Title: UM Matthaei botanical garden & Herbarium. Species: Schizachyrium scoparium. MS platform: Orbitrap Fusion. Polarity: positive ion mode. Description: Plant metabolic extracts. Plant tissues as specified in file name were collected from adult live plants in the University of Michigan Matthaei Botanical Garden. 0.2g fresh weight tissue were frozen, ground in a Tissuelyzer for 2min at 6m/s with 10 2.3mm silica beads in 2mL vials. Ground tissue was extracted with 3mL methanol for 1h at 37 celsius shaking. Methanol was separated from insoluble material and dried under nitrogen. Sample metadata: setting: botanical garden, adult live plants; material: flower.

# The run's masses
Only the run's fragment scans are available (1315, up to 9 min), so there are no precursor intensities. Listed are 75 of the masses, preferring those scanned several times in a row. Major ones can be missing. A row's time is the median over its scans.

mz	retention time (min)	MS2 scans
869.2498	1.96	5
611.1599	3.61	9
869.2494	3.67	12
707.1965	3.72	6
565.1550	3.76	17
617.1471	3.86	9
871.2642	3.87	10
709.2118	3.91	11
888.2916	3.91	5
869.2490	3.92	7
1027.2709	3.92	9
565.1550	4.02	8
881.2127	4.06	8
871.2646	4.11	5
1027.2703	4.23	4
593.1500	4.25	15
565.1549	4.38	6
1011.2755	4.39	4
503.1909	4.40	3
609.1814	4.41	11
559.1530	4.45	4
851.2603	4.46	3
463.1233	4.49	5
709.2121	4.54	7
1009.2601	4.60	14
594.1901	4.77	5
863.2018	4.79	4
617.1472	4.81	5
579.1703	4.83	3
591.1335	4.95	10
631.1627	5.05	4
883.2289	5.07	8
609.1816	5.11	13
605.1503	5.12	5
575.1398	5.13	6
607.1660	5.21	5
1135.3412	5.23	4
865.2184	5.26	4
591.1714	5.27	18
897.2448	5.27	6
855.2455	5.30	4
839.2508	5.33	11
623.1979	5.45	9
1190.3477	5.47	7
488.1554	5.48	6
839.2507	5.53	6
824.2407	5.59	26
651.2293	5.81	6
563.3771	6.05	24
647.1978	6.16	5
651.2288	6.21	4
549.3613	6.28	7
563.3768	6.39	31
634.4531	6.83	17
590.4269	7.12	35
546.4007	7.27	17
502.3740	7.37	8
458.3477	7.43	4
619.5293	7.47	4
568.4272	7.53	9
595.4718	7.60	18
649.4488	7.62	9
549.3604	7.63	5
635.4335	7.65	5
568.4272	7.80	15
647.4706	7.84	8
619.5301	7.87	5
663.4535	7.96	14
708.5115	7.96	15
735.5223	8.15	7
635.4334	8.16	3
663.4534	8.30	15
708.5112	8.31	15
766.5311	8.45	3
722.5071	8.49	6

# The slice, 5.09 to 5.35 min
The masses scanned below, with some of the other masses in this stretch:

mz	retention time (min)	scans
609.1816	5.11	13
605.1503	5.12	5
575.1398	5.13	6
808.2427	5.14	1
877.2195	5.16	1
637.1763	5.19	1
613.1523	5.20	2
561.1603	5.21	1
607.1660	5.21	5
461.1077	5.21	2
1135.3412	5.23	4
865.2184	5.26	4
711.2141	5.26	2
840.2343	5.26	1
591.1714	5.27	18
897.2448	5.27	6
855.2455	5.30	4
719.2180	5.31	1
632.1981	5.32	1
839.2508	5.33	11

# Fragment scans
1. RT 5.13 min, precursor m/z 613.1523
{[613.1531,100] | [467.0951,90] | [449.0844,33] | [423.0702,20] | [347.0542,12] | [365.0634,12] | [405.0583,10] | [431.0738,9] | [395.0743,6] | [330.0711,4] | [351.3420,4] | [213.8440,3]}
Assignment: Assigned ions: 467.0951 C22H20NaO10+, 449.0844 C22H18NaO9+. Tentatively 3'-O-Methylmaysin, COc1cc(-c2cc(=O)c3c(O)c(C4OC(C)C(=O)C(O)C4OC4OC(C)C(O)C(O)C4O)c(O)cc3o2)ccc1O or a related isomer (C28H30O14, [M+Na]+).

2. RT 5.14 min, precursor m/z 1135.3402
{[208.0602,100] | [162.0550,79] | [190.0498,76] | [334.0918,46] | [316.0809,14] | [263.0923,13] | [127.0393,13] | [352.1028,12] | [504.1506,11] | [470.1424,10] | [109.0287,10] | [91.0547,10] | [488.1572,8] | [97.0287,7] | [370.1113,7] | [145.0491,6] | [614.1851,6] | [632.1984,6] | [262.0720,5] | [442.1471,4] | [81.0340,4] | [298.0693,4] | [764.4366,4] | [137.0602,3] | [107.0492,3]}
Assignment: Ion formula probably C70H53O15+. The selected precursor is its M+2 isotope peak.

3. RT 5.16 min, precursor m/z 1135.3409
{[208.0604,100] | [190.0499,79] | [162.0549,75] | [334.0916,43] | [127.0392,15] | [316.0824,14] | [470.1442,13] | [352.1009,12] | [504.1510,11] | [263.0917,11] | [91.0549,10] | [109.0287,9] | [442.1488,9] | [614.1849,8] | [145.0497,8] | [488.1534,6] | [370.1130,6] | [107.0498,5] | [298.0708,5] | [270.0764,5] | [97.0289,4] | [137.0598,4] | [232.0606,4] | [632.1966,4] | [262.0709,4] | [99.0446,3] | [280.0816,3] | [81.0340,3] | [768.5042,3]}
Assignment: Ion formula probably C70H53O15+. The selected precursor is its M+2 isotope peak.

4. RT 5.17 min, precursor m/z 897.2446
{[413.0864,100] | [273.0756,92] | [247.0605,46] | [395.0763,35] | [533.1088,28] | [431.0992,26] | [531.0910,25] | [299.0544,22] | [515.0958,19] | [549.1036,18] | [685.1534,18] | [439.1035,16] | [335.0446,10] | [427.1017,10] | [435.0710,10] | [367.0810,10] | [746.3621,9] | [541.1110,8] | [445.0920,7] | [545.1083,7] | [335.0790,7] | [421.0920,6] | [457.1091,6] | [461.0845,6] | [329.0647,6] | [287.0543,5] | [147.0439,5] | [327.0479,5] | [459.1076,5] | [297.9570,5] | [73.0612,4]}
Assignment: Ion formula probably C41H46NaO21+. This ion alone may not settle the call.

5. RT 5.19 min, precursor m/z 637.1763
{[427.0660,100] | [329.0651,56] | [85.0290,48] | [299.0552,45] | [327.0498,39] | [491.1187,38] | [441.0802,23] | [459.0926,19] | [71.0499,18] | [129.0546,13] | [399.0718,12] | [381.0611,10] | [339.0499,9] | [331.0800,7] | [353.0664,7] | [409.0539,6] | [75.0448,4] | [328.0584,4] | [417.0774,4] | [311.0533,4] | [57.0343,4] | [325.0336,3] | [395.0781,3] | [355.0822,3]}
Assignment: Fragment formulas: 427.0660 C21H15O10+, 329.0651 C17H13O7+. Ion C29H33O16+, likely [M+H]+ of C29H32O16; structure open.

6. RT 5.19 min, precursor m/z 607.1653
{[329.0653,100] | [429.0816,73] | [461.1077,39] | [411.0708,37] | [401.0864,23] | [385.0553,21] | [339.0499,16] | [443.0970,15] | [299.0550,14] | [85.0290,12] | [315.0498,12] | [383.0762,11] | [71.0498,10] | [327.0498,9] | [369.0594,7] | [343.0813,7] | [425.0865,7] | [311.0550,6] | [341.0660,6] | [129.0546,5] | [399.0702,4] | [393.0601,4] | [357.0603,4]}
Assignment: Fragment formulas: 461.1077 C22H21O11+, 429.0816 C21H17O10+, 411.0708 C21H15O9+, 329.0653 C17H13O7+. Ion C28H31O15+, likely [M+H]+ of C28H30O15; structure open.

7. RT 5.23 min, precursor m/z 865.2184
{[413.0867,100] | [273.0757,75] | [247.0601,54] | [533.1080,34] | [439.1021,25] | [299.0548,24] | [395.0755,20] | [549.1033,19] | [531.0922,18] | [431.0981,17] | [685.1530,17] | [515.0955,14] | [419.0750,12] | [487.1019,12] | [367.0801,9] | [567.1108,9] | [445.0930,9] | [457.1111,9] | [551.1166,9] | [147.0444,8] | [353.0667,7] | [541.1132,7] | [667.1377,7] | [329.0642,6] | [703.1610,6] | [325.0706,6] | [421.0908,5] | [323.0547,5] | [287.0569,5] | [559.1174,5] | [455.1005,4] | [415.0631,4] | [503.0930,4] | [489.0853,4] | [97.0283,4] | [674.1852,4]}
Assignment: Peaks explained: 413.0867 C21H17O9+, 273.0757 C15H13O5+. Ion formula probably C42H41O20+.

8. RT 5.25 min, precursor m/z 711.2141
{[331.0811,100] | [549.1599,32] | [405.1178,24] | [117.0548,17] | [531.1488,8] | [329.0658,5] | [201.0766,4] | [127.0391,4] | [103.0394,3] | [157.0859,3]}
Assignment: Peaks explained: 549.1599 C26H29O13+, 405.1178 C20H21O9+, 331.0811 C17H15O7+, 117.0548 C5H9O3+. Ion C32H39O18+, likely [M+H]+ of C32H38O18; structure open. Class: Flavonoids.

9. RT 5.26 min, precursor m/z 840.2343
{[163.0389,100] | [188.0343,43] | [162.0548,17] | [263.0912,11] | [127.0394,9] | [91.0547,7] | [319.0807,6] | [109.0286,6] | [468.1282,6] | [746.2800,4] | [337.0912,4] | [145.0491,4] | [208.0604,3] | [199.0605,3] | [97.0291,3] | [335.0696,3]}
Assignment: Fragment formulas: 188.0343 C10H6NO3+, 163.0389 C9H7O3+. Ion formula probably C40H42NO19+.

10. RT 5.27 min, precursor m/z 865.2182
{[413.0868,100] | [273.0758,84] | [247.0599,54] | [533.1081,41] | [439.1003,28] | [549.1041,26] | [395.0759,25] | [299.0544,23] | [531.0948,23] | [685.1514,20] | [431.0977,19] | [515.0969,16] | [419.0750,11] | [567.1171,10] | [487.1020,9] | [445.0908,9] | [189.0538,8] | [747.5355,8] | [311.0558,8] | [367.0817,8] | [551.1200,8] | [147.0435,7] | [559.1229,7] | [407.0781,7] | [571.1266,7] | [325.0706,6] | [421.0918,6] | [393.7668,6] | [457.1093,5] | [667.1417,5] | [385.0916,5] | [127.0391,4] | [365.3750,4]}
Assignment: Peaks explained: 533.1081 C28H21O11+, 413.0868 C21H17O9+, 273.0758 C15H13O5+, 247.0599 C13H11O5+. Ion formula probably C42H41O20+.

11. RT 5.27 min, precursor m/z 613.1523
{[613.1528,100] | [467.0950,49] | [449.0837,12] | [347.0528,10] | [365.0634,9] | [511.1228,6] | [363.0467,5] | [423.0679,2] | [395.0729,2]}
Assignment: Assigned ions: 467.0950 C22H20NaO10+, 449.0837 C22H18NaO9+, 423.0679 C20H16NaO9+, 365.0634 C18H14NaO7+, 363.0467 C18H12NaO7+, 347.0528 C18H12NaO6+. Tentatively 3'-O-Methylmaysin, COc1cc(-c2cc(=O)c3c(O)c(C4OC(C)C(=O)C(O)C4OC4OC(C)C(O)C(O)C4O)c(O)cc3o2)ccc1O or a related isomer (C28H30O14, [M+Na]+). Class: Flavonoids.

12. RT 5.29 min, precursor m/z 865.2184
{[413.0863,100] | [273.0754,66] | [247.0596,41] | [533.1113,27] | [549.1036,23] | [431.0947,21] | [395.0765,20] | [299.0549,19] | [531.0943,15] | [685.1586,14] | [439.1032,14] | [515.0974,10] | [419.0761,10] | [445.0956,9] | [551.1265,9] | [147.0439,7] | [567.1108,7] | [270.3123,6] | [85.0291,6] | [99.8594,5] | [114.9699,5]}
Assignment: Assigned product ions: 549.1036 C28H21O12+, 413.0863 C21H17O9+, 395.0765 C21H15O8+, 299.0549 C16H11O6+, 273.0754 C15H13O5+, 247.0596 C13H11O5+. Ion formula probably C42H41O20+.

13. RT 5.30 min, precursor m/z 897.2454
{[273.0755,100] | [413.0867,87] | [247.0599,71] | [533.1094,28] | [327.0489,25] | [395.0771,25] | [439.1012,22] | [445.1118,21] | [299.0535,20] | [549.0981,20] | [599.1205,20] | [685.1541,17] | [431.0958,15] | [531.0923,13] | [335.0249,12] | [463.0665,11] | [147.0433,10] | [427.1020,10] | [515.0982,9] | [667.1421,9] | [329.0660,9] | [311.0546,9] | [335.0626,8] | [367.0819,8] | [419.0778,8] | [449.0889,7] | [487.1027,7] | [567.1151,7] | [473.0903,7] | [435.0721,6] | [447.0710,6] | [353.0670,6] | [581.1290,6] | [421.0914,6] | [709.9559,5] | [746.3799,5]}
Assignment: Ion formula probably C41H46NaO21+. This ion alone may not settle the call.

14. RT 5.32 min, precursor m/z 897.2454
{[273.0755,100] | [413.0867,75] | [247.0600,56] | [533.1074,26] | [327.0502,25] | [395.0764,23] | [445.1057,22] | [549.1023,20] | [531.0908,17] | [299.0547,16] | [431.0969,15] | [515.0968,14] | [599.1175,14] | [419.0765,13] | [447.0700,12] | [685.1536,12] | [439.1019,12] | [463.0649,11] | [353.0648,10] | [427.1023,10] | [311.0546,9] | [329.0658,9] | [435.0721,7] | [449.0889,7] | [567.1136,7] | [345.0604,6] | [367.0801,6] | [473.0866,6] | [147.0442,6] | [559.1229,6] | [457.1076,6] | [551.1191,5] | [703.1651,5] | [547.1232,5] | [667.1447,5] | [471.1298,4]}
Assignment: Ion formula probably C41H46NaO21+. This ion alone may not settle the call.

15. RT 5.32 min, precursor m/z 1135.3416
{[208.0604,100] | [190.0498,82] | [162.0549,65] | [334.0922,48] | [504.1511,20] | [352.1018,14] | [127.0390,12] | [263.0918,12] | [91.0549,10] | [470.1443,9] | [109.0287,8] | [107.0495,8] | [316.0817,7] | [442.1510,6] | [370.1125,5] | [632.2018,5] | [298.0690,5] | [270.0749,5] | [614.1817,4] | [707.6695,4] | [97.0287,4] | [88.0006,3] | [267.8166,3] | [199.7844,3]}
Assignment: Ion formula probably C70H53O15+. The selected precursor is its M+2 isotope peak.

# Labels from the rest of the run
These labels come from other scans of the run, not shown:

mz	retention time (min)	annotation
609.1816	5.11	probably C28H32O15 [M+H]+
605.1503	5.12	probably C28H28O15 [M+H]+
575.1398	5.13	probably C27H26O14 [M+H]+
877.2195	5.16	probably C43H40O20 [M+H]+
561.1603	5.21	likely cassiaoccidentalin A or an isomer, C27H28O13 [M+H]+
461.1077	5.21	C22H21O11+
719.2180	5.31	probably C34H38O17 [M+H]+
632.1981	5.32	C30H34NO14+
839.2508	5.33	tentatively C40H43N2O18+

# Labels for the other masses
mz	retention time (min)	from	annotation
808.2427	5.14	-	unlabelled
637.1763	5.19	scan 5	probably C29H32O16 [M+H]+
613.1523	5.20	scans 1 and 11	tentatively 3'-O-Methylmaysin or an isomer, C28H30O14 [M+Na]+
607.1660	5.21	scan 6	probably C28H30O15 [M+H]+
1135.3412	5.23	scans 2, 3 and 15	perhaps an isotope peak of C70H53O15+
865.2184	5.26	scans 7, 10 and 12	tentatively C42H41O20+
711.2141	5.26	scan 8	probably C32H38O18 [M+H]+
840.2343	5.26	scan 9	tentatively C40H42NO19+
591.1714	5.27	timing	probably [M+H]+ of the molecule that gives 613.1523 (tentatively 3'-O-Methylmaysin or an isomer)
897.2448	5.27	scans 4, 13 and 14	tentatively C41H46NaO21+
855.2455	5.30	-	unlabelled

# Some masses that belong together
- At 5.20 min, 2 masses probably come from one molecule, tentatively 3'-O-Methylmaysin or an isomer (C28H30O14): 613.1523 [M+Na]+ and 591.1714 [M+H]+.